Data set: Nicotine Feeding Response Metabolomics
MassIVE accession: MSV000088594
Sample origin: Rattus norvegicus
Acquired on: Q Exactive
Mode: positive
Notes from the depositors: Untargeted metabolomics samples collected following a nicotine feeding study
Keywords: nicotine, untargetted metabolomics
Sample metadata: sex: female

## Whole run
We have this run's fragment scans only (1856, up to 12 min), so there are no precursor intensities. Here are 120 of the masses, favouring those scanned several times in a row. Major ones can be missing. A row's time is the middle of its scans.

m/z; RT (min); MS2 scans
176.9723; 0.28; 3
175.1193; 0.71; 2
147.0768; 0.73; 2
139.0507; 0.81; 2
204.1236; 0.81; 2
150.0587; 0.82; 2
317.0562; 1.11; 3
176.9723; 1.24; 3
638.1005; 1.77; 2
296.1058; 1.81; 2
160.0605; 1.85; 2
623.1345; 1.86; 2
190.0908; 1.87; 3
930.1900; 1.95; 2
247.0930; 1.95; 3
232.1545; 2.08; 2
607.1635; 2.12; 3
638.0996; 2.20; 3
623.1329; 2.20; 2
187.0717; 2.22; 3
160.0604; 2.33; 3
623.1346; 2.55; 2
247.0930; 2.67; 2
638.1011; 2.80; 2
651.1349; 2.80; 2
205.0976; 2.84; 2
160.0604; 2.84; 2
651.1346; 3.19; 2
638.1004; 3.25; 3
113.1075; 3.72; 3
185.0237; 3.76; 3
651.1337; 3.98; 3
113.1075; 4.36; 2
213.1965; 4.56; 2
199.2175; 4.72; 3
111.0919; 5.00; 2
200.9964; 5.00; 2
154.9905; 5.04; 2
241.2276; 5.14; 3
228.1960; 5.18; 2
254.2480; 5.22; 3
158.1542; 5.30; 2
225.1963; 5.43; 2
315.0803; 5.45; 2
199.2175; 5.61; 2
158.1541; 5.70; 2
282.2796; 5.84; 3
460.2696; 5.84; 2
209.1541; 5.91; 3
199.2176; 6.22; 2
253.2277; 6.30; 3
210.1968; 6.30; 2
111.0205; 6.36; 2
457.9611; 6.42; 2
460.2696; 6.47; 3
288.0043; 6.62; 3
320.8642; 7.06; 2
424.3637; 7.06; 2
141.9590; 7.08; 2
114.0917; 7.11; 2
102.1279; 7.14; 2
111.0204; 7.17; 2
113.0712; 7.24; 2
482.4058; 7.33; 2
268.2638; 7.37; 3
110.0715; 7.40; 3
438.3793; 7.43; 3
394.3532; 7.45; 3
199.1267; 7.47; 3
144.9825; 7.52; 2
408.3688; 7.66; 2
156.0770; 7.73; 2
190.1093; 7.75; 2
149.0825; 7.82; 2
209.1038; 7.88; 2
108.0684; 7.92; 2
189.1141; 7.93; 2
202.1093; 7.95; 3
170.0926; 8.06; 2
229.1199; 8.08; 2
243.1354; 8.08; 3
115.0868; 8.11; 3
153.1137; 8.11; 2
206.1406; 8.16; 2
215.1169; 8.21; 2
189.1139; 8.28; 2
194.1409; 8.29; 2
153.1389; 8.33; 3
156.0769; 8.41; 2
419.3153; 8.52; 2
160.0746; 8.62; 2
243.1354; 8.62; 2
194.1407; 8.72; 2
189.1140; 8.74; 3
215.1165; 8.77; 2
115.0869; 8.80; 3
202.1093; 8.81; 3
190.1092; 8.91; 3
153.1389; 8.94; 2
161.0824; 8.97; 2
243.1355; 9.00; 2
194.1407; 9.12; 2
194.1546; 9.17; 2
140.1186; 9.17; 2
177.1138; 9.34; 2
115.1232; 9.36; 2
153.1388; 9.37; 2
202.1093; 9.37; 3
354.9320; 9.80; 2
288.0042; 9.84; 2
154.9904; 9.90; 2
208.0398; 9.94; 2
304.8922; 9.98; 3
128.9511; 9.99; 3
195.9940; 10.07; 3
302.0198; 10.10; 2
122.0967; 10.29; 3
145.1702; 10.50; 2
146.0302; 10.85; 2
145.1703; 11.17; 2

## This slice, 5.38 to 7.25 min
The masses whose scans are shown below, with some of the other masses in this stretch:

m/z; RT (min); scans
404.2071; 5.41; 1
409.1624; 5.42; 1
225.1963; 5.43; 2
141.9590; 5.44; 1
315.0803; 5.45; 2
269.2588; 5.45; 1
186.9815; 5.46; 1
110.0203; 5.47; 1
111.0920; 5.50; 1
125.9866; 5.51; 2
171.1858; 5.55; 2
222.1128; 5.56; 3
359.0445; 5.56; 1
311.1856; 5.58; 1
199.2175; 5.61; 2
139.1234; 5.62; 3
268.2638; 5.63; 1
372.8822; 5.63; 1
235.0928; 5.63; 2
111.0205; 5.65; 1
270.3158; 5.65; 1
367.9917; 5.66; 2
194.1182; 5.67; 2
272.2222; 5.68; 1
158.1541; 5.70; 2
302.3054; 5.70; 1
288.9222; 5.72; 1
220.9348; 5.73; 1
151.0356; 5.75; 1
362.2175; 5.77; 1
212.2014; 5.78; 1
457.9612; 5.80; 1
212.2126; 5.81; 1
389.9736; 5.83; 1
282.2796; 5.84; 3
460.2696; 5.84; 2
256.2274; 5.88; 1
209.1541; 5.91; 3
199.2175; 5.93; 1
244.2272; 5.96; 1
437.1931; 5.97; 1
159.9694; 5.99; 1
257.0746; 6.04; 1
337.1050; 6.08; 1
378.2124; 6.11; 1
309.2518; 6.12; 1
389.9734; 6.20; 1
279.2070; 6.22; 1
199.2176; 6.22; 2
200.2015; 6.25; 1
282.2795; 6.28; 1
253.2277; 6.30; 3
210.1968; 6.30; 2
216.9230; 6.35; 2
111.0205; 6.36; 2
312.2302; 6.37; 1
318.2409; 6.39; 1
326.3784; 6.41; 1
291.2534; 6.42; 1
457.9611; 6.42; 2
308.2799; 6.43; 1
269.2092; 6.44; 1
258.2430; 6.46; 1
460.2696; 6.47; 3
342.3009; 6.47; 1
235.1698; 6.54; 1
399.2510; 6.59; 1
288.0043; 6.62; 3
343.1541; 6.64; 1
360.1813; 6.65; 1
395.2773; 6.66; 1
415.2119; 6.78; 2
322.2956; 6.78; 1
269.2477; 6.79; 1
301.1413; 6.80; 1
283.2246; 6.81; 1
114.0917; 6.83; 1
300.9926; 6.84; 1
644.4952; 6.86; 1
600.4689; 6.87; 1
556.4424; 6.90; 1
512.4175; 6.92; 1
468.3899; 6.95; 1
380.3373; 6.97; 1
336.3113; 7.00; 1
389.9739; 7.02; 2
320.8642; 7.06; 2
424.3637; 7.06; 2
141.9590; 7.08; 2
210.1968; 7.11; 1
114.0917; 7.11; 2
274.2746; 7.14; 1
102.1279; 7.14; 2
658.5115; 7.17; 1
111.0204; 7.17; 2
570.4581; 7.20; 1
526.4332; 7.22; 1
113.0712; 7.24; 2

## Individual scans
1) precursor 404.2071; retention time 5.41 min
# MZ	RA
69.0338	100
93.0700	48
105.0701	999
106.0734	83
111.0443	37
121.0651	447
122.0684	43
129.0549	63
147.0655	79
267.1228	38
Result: Ion C22H30NO6+, likely [M+NH4]+ of C22H26O6; structure open.
Peak assignments:
147.0655 C6H11O4+
129.0549 C6H9O3+
121.0651 C8H9O+
105.0701 C8H9+
93.0700 C7H9+
69.0338 C4H5O+
Chance of each structure for C22H26O6 [M+NH4]+:
Cc1ccc(C2OC3COC(c4ccc(C)cc4)OC3C(C(O)CO)O2)cc1, p=0.47
Cc1ccc(C2OCC(C(O)C(O)C3COC(c4ccc(C)cc4)O3)O2)cc1, p=0.09
Cc1ccccc1C1OC2COC(c3ccccc3C)OC2C(C(O)CO)O1, p=0.04
Cc1ccc(C2OCC(C3OC(c4ccc(C)cc4)OC3C(O)CO)O2)cc1, p=0.03
other, p=0.37

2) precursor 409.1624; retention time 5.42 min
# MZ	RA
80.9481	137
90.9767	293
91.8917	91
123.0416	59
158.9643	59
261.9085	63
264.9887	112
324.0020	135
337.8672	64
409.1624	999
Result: Appears at about the same time as scan 1, and together they fit one molecule, C22H26O6, as [M+NH4]+ there and [M+Na]+ here. So this ion is probably C22H26NaO6+.

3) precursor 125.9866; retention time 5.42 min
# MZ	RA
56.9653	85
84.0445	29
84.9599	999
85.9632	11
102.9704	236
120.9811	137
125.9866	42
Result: Likely calcium adduct ion: CaC3H4NO2+.

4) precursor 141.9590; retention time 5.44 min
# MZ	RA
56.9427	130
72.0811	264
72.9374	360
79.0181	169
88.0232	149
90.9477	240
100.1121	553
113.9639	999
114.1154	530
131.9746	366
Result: Likely inorganic or metal-containing ion. A better scan would help confirm this.

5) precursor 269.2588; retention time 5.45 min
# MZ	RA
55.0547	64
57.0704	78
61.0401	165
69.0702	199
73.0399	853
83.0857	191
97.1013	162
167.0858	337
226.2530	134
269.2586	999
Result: Ion C16H33N2O+, likely [M+H]+ of C16H32N2O; structure open. A better scan would help confirm this.
Peak assignments:
269.2586 C16H33N2O+ precursor
226.2530 C15H32N+ loss of HNCO
97.1013 C7H13+
83.0857 C6H11+
73.0399 C2H5N2O+
69.0702 C5H9+
57.0704 C4H9+
55.0547 C4H7+

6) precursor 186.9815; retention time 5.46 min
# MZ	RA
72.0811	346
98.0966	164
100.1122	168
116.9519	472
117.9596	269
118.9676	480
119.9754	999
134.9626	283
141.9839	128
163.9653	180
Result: No confident formula. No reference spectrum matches.

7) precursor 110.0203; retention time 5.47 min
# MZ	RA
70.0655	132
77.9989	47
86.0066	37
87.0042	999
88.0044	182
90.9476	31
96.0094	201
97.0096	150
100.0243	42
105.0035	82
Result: Likely inorganic or metal-containing ion. A better scan would help confirm this.

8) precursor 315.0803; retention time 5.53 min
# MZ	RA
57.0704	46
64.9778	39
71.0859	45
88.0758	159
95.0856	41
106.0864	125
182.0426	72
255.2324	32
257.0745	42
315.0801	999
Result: [M+Na]+ of C10H16N2O8, probably EDTA, O=C(O)CN(CCN(CC(=O)O)CC(=O)O)CC(=O)O. Class: Carboxylic acids and derivatives.
Peak assignments:
315.0801 C10H16N2NaO8+ precursor
257.0745 C8H14N2NaO6+ loss of C2H2O2
182.0426 C6H9NNaO4+
106.0864 C4H12NO2+
95.0856 C7H11+
88.0758 C4H10NO+
71.0859 C5H11+
57.0704 C4H9+
Chance of each structure for C10H16N2O8 [M+Na]+:
EDTA, O=C(O)CN(CCN(CC(=O)O)CC(=O)O)CC(=O)O, p=0.78
O=CC(O)N(CCN(CC(=O)O)CC(=O)O)CC(=O)O, p=0.06
C=C(OO)N(CCN(CC(=O)O)CC(=O)O)C(=C)OO, p=0.04
other, p=0.12

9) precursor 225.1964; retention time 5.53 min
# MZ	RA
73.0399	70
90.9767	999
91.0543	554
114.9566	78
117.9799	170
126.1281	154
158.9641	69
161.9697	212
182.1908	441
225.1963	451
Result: Ion formula probably C13H25N2O+. This spectrum alone may not be enough to confirm it.

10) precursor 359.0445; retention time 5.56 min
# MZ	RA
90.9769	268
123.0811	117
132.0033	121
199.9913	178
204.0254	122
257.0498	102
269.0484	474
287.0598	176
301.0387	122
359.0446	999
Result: Fragments with one fitting formula: 123.0811 C8H11O+. No confident formula. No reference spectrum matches.

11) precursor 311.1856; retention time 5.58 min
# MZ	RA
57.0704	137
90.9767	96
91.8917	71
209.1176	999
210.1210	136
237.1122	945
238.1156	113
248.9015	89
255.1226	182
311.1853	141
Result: Ion C17H27O5+, likely [M+H]+ of C17H26O5; structure open.
Peak assignments:
311.1853 C17H27O5+ precursor
255.1226 C13H19O5+ loss of C4H8
237.1122 C13H17O4+ loss of C4H10O
209.1176 C12H17O3+
57.0704 C4H9+

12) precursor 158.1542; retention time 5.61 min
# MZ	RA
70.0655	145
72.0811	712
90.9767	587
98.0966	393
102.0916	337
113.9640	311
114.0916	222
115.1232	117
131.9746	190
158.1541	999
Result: Ion C9H20NO+, likely [M+H]+ of C9H19NO; structure open.
Peak assignments:
158.1541 C9H20NO+ precursor
114.0916 C6H12NO+ loss of C3H8
102.0916 C5H12NO+ loss of C4H8
98.0966 C6H12N+ loss of C3H8O
72.0811 C4H10N+ loss of C5H10O
70.0655 C4H8N+ loss of C5H12O
Chance of each structure for C9H19NO [M+H]+:
N-(2-methylpropyl)pentanamide, CCCCC(=O)NCC(C)C, p=0.11
3-methyl-N-(2-methylpropyl)butanamide, CC(C)CNC(=O)CC(C)C, p=0.08
N,N-dibutylformamide, CCCCN(C=O)CCCC, p=0.04
other, p=0.77

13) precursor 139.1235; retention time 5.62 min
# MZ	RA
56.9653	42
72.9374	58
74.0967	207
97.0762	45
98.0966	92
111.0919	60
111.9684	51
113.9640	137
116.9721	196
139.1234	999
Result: Ion formula probably C8H15N2+. This spectrum alone may not be enough to confirm it.

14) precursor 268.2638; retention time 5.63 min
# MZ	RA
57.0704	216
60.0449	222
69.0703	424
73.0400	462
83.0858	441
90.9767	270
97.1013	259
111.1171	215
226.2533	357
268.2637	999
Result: Ion formula probably C17H34NO+. This spectrum alone may not be enough to confirm it.
Peak assignments:
268.2637 C17H34NO+ precursor
226.2533 C15H32N+ loss of C2H2O
111.1171 C8H15+
97.1013 C7H13+
83.0858 C6H11+
69.0703 C5H9+
60.0449 C2H6NO+
57.0704 C4H9+

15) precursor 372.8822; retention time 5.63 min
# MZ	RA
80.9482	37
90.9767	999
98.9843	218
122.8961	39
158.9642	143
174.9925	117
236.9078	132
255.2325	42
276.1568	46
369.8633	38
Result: Likely inorganic or metal-containing ion.

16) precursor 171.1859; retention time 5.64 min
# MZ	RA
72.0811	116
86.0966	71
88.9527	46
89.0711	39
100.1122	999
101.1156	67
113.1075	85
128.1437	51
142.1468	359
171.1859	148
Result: Ion C10H23N2+, likely [M+H]+ of C10H22N2; structure open.
Peak assignments:
171.1859 C10H23N2+ precursor
128.1437 C8H18N+ loss of C2H5N
113.1075 C6H13N2+ loss of C4H10
100.1122 C6H14N+ loss of C4H9N
86.0966 C5H12N+ loss of C5H11N
72.0811 C4H10N+ loss of C6H13N
Chance of each structure for C10H22N2 [M+H]+:
N,N,N',N'-tetraethylethene-1,2-diamine, CCN(C=CN(CC)CC)CC, p=0.16
other, p=0.84

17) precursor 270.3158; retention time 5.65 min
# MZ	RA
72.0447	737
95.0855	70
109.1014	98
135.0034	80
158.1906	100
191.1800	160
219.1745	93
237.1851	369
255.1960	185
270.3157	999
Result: Ion formula probably C18H40N+. A better scan would help confirm this. Some main peaks are unassigned, so the spectrum may be mixed.

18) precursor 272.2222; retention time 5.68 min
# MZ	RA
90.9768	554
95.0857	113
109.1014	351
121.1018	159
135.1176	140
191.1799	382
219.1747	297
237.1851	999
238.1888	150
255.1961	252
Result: Ion C15H30NO3+, likely [M+NH4]+ of C15H26O3; structure open.
Peak assignments:
255.1961 C15H27O3+ loss of NH3
237.1851 C15H25O2+ loss of H2O + NH3
219.1747 C15H23O+ loss of 2 H2O + NH3
191.1799 C14H23+
135.1176 C10H15+
121.1018 C9H13+
109.1014 C8H13+
95.0857 C7H11+

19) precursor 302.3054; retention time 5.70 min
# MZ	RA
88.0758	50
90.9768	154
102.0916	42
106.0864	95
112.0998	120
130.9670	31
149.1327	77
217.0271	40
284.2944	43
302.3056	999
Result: Ion formula C18H40NO2+; adduct and structure open.

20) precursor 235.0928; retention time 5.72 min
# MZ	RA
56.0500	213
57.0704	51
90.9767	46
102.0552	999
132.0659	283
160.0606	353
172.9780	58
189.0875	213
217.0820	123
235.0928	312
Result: [M+H]+ of C8H14N2O6, probably Ethylenediaminetriacetic acid, O=C(O)CNCCN(CC(=O)O)CC(=O)O. Class: Carboxylic acids and derivatives.
Peak assignments:
235.0928 C8H15N2O6+ precursor
217.0820 C8H13N2O5+ loss of H2O
189.0875 C7H13N2O4+ loss of CH2O2
160.0606 C6H10NO4+ from *CCN(CC(=O)O)CC(=O)O
132.0659 C5H10NO3+
102.0552 C4H8NO2+ from *CCNCC(=O)O
57.0704 C4H9+
56.0500 C3H6N+
Chance of each structure for C8H14N2O6 [M+H]+:
Ethylenediaminetriacetic acid, O=C(O)CNCCN(CC(=O)O)CC(=O)O, p=0.70
other, p=0.30

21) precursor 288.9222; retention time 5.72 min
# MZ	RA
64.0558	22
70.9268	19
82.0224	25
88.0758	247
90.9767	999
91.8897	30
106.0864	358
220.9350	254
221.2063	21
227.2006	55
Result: Likely inorganic or metal-containing ion.

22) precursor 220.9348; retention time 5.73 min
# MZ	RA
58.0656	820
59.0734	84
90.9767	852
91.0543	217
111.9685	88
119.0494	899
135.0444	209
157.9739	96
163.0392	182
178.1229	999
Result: No confident formula. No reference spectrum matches.

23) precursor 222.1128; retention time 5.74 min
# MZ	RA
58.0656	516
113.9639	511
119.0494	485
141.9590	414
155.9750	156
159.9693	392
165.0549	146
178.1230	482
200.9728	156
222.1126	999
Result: Ion formula probably C12H16NO3+. A better scan would help confirm this.

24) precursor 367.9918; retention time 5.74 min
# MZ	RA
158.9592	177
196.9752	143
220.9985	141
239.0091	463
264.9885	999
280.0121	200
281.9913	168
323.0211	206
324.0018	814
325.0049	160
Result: Likely metal adduct ion.

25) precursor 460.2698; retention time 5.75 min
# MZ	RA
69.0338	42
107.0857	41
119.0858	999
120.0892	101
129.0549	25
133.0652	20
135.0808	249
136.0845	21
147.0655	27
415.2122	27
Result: Fragments with one fitting formula: 135.0808 C9H11O+, 119.0858 C9H11+. No confident formula. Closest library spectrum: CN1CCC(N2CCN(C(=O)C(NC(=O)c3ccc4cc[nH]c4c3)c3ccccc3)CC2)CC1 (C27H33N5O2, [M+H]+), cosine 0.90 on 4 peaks; too weak to name it.

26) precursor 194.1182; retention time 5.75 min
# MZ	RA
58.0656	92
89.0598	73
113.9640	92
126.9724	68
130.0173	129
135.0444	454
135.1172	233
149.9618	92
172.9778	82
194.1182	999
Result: Ion C11H16NO2+, likely [M+H]+ of C11H15NO2; structure open. A better scan would help confirm this.
Peak assignments:
194.1182 C11H16NO2+ precursor
135.1172 C10H15+ loss of CHNO2
135.0444 C8H7O2+ loss of C3H9N
58.0656 C3H8N+

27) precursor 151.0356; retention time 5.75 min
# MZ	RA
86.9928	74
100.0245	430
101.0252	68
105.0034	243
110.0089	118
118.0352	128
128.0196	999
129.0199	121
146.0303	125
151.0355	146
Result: Likely magnesium adduct ion: MgC5H7N2O2+.

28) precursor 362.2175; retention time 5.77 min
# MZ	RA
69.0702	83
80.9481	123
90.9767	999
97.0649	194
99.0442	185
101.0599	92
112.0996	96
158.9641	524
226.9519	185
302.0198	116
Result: Ion formula probably C17H32NO7+. A better scan would help confirm this. Some main peaks are unassigned, so the spectrum may be mixed.

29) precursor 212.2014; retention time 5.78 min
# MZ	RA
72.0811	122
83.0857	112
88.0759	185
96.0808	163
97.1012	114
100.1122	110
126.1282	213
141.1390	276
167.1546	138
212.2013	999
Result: Ion C13H26NO+, likely [M+H]+ of C13H25NO; structure open.
Peak assignments:
212.2013 C13H26NO+ precursor
126.1282 C8H16N+ loss of C5H10O
100.1122 C6H14N+
97.1012 C7H13+
96.0808 C6H10N+
88.0759 C4H10NO+
83.0857 C6H11+
72.0811 C4H10N+
Chance of each structure for C13H25NO [M+H]+:
N-Ethyl-4-menthane-3-carboxamide, CCNC(=O)C1CC(C)CCC1C(C)C, p=0.33
N-undec-10-enylacetamide, C=CCCCCCCCCCNC(C)=O, p=0.04
other, p=0.63

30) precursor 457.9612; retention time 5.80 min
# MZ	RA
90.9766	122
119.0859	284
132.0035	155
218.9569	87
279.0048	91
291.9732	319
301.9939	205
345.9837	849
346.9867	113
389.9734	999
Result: Likely inorganic or metal-containing ion.

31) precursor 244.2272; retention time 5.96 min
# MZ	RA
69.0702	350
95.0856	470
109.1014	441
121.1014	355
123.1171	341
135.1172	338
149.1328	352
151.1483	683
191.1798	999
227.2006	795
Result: Ion formula C14H30NO2+; adduct and structure open.
Peak assignments:
227.2006 C14H27O2+ loss of NH3
191.1798 C14H23+ loss of 2 H2O + NH3
151.1483 C11H19+
149.1328 C11H17+
123.1171 C9H15+
121.1014 C9H13+
109.1014 C8H13+
95.0856 C7H11+
69.0702 C5H9+

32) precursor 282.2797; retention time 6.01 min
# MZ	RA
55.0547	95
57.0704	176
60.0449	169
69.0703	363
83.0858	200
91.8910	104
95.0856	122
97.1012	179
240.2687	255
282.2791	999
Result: Ion formula C18H36NO+; adduct and structure open.
Peak assignments:
282.2791 C18H36NO+ precursor
240.2687 C16H34N+ loss of C2H2O
97.1012 C7H13+
95.0856 C7H11+
83.0858 C6H11+
69.0703 C5H9+
60.0449 C2H6NO+
57.0704 C4H9+
55.0547 C4H7+
Chance of each structure:
N-[(2S,3R)-3-hydroxyhexadecan-2-yl]acetamide, CCCCCCCCCCCCCC(O)C(C)NC(C)=O as [M+H-H2O]+, p=0.14
N-[(E)-hexadec-2-enyl]acetamide, CCCCCCCCCCCCCC=CCNC(C)=O as [M+H]+, p=0.11
other, p=0.75

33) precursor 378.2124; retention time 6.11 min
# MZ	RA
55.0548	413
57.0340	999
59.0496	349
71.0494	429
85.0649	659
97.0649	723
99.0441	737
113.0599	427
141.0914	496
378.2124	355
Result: Ion formula C17H32NO8+; adduct and structure open.
Peak assignments:
378.2124 C17H32NO8+ precursor
141.0914 C8H13O2+
113.0599 C6H9O2+
99.0441 C5H7O2+
97.0649 C6H9O+
85.0649 C5H9O+
71.0494 C4H7O+
59.0496 C3H7O+
57.0340 C3H5O+
55.0548 C4H7+
Chance of each structure for C17H28O8 [M+NH4]+:
C(OCC(COCC1CO1)(COCC1CO1)COCC1CO1)C1CO1, p=0.23
other, p=0.77

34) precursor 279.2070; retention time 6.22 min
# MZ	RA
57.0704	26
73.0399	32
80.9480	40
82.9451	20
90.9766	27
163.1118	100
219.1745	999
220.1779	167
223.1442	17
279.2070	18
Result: Ion C16H27N2O2+, likely [M+H]+ of C16H26N2O2; structure open. Class: Benzene and substituted derivatives.
Peak assignments:
279.2070 C16H27N2O2+ precursor
219.1745 C15H23O+ loss of CH4N2O
163.1118 C11H15O+

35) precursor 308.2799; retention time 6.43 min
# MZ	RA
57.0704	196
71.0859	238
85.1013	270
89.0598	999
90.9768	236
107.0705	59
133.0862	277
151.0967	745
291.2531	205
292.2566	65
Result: Ion C16H38NO4+, likely [M+NH4]+ of C16H34O4; structure open.
Peak assignments:
291.2531 C16H35O4+ loss of NH3
151.0967 C6H15O4+
107.0705 C4H11O3+
85.1013 C6H13+
71.0859 C5H11+
57.0704 C4H9+
Chance of each structure for C16H34O4 [M+NH4]+:
2-[2-(2-decoxyethoxy)ethoxy]ethanol, CCCCCCCCCCOCCOCCOCCO, p=0.49
2-[2-[2-(8-methylnonoxy)ethoxy]ethoxy]ethanol, CC(C)CCCCCCCOCCOCCOCCO, p=0.14
2-[2-[2-(3-methylnonoxy)ethoxy]ethoxy]ethanol, CCCCCCC(C)CCOCCOCCOCCO, p=0.06
2-[2-[2-(7-methylnonoxy)ethoxy]ethoxy]ethanol, CCC(C)CCCCCCOCCOCCOCCO, p=0.04
other, p=0.27

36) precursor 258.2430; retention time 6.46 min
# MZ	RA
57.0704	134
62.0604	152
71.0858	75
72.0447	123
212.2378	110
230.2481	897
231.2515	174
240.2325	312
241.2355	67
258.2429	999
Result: Ion C15H32NO2+, likely [M+H]+ of C15H31NO2; structure open. Class: Carboxylic acids and derivatives.
Peak assignments:
258.2429 C15H32NO2+ precursor
240.2325 C15H30NO+ loss of H2O
230.2481 C14H32NO+ loss of CO
212.2378 C14H30N+ loss of CH2O2
72.0447 C3H6NO+
71.0858 C5H11+
62.0604 C2H8NO+
57.0704 C4H9+
Chance of each structure for C15H31NO2 [M+H]+:
CCCCCCCCCCCCN(C=O)CCO (in silico), p=0.20
other, p=0.80

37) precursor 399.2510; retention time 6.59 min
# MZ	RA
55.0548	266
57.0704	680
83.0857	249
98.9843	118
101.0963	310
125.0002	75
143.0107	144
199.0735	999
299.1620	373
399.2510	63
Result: Tri(butoxyethyl)phosphate, CCCCOCCOP(=O)(OCCOCCCC)OCCOCCCC; C18H39O7P, [M+H]+. No standard was run. Class: Organic phosphoric acids and derivatives.
Peak assignments:
399.2510 C18H40O7P+ precursor
299.1620 C12H28O6P+ from *OP(=O)(OCCOCCCC)OCCOCCCC
199.0735 C6H16O5P+
143.0107 C2H8O5P+
125.0002 C2H6O4P+
101.0963 C6H13O+ from *CCOCCCC
98.9843 H4O4P+
83.0857 C6H11+
57.0704 C4H9+ from *CCCC
55.0548 C4H7+
Chance of each structure for C18H39O7P [M+H]+:
Tri(butoxyethyl)phosphate, CCCCOCCOP(=O)(OCCOCCCC)OCCOCCCC, p=0.96
other, p=0.04

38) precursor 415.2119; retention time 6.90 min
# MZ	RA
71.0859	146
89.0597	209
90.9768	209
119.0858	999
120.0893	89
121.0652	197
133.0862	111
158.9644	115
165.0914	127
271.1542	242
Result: Ion formula C24H31O6+; adduct and structure open.
Peak assignments:
271.1542 C14H23O5+
165.0914 C10H13O2+
121.0652 C8H9O+
119.0858 C9H11+
71.0859 C5H11+

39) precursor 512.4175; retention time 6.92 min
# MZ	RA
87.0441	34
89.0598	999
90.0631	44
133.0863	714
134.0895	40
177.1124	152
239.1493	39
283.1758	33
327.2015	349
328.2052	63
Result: Ion C26H58NO8+, likely [M+NH4]+ of C26H54O8; structure open. Class: Organooxygen compounds.
Peak assignments:
327.2015 C14H31O8+
177.1124 C8H17O4+
133.0863 C6H13O3+
89.0598 C4H9O2+

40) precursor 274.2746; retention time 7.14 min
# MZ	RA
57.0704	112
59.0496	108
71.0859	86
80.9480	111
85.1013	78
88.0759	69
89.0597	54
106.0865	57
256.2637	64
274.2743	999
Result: Ion formula C16H36NO2+; adduct and structure open.
Peak assignments:
274.2743 C16H36NO2+ precursor
256.2637 C16H34NO+ loss of H2O
106.0865 C4H12NO2+
88.0759 C4H10NO+
85.1013 C6H13+
71.0859 C5H11+
59.0496 C3H7O+
57.0704 C4H9+

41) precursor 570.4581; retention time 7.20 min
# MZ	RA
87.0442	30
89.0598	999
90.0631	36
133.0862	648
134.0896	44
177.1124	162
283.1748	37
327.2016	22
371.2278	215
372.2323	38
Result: Ion C29H64NO9+, likely [M+NH4]+ of C29H60O9; structure open. Class: Organooxygen compounds.
Peak assignments:
371.2278 C16H35O9+
177.1124 C8H17O4+
133.0862 C6H13O3+
89.0598 C4H9O2+
Chance of each structure for C29H60O9 [M+NH4]+:
CCCCCCCCCCCC(C)OCCOCCOCCOCCOCCOCCOCCOCCO, p=0.26
CCCCCCCCCCCCCOCCOCCOCCOCCOCCOCCOCCOCCO, p=0.14
CCCCCCCCCCC(CC)OCCOCCOCCOCCOCCOCCOCCOCCO (in silico), p=0.04
CCCCCCC(CCCCCC)OCCOCCOCCOCCOCCOCCOCCOCCO (in silico), p=0.03
other, p=0.53

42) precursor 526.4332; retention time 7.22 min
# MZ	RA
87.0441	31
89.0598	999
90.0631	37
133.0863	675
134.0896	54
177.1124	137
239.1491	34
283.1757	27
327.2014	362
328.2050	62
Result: Ion C27H60NO8+, likely [M+NH4]+ of C27H56O8; structure open.
Peak assignments:
327.2014 C14H31O8+
Chance of each structure for C27H56O8 [M+NH4]+:
CCCCCCCCCCCCCOCCOCCOCCOCCOCCOCCOCCO, p=0.19
CCCCCCCCCCCC(C)OCCOCCOCCOCCOCCOCCOCCO (in silico), p=0.10
other, p=0.71

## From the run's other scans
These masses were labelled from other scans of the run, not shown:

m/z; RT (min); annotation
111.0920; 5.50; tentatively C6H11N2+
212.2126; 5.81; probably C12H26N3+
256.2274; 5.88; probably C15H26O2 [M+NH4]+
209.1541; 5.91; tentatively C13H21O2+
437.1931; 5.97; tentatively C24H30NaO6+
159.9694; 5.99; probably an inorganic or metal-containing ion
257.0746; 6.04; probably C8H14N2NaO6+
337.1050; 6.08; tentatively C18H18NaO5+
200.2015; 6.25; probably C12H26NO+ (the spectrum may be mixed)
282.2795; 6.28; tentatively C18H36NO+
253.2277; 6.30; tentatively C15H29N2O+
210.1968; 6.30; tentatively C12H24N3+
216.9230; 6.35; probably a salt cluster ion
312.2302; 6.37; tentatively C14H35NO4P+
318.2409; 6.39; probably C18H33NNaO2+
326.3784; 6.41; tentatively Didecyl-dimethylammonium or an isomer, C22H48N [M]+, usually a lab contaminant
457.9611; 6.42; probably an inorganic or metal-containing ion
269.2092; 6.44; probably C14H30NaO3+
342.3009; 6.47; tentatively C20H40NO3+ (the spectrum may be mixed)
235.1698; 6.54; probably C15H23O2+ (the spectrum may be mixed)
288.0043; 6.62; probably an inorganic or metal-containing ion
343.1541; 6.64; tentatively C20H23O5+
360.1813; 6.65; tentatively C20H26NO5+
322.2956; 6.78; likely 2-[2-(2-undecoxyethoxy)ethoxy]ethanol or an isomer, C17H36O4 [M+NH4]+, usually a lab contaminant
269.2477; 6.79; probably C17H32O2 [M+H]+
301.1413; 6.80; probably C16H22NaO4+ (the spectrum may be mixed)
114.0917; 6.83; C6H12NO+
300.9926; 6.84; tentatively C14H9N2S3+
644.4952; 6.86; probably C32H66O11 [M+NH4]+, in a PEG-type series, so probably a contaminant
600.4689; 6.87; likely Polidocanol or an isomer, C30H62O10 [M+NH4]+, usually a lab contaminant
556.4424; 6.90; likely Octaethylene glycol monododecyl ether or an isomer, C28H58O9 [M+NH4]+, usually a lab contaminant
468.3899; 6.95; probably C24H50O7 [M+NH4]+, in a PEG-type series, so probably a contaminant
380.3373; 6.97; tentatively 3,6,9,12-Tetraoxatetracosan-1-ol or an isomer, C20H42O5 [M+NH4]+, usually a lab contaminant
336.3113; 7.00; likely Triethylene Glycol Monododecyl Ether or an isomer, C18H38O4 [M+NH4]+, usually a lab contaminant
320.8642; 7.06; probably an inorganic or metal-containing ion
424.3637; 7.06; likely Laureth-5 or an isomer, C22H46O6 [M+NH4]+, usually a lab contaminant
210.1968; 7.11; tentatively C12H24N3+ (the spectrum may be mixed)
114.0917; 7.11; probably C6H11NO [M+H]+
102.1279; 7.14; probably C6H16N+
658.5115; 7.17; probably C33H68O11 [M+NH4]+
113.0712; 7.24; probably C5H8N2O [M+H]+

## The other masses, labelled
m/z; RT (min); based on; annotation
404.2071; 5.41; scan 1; probably C22H26O6 [M+NH4]+
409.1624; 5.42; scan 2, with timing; probably [M+Na]+ of the molecule that gives 404.2071 (C22H26O6)
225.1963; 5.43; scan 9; tentatively C13H25N2O+
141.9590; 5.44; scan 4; probably an inorganic or metal-containing ion
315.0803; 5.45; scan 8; likely EDTA, C10H16N2O8 [M+Na]+, usually a lab contaminant
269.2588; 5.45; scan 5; probably C16H32N2O [M+H]+
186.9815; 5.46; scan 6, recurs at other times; no label (perhaps background, or a peak's tail)
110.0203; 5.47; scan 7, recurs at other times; probably an inorganic or metal-containing ion (perhaps background, or a peak's tail)
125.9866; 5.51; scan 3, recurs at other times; probably a calcium adduct ion (perhaps background, or a peak's tail)
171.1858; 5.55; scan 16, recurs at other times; probably C10H22N2 [M+H]+ (perhaps background, or a peak's tail)
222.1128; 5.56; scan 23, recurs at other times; tentatively C12H16NO3+ (perhaps background, or a peak's tail)
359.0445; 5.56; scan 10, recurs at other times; no label (perhaps background, or a peak's tail)
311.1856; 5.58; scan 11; probably C17H26O5 [M+H]+
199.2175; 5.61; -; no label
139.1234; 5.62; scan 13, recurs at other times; tentatively C8H15N2+ (perhaps background, or a peak's tail)
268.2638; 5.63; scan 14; tentatively C17H34NO+
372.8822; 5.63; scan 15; probably an inorganic or metal-containing ion
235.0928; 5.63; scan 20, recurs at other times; likely Ethylenediaminetriacetic acid, C8H14N2O6 [M+H]+ (perhaps background, or a peak's tail)
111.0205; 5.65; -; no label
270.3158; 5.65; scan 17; tentatively C18H40N+ (the spectrum may be mixed)
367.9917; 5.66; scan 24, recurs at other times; probably a metal adduct ion (perhaps background, or a peak's tail)
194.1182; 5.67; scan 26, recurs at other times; probably C11H15NO2 [M+H]+ (perhaps background, or a peak's tail)
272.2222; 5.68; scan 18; probably C15H26O3 [M+NH4]+
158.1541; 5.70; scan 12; probably C9H19NO [M+H]+
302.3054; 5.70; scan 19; probably C18H40NO2+
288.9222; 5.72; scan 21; probably an inorganic or metal-containing ion
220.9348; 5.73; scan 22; no label
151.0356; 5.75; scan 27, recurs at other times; probably a magnesium adduct ion (perhaps background, or a peak's tail)
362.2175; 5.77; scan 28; tentatively C17H32NO7+ (the spectrum may be mixed)
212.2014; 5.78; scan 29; probably C13H25NO [M+H]+
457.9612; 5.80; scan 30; probably an inorganic or metal-containing ion
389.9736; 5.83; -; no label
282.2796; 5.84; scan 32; C18H36NO+
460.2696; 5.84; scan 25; no label
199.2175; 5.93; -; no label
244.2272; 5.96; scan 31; C14H30NO2+
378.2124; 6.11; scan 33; C17H32NO8+
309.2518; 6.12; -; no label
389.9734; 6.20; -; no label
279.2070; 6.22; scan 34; probably C16H26N2O2 [M+H]+
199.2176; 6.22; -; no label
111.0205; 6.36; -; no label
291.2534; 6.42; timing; probably [M+H]+ of the molecule that gives 308.2799 (C16H34O4)
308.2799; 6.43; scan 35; probably C16H34O4 [M+NH4]+
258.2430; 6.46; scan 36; probably C15H31NO2 [M+H]+
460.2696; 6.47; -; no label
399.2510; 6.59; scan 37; Tri(butoxyethyl)phosphate, C18H39O7P [M+H]+, usually a lab contaminant
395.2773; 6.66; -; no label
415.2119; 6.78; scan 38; C24H31O6+
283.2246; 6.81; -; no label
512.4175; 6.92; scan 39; probably C26H54O8 [M+NH4]+, in a PEG-type series, so probably a contaminant
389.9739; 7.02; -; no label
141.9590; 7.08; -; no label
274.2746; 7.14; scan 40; C16H36NO2+
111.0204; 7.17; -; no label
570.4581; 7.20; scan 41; probably C29H60O9 [M+NH4]+, in a PEG-type series, so probably a contaminant
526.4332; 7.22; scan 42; probably C27H56O8 [M+NH4]+, in a PEG-type series, so probably a contaminant

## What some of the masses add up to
- At 5.41 min, 2 masses probably come from one molecule, C22H26O6: 404.2071 [M+NH4]+ and 409.1624 [M+Na]+.
- At 6.43 min, 2 masses probably come from one molecule, C16H34O4: 308.2799 [M+NH4]+ and 291.2534 [M+H]+.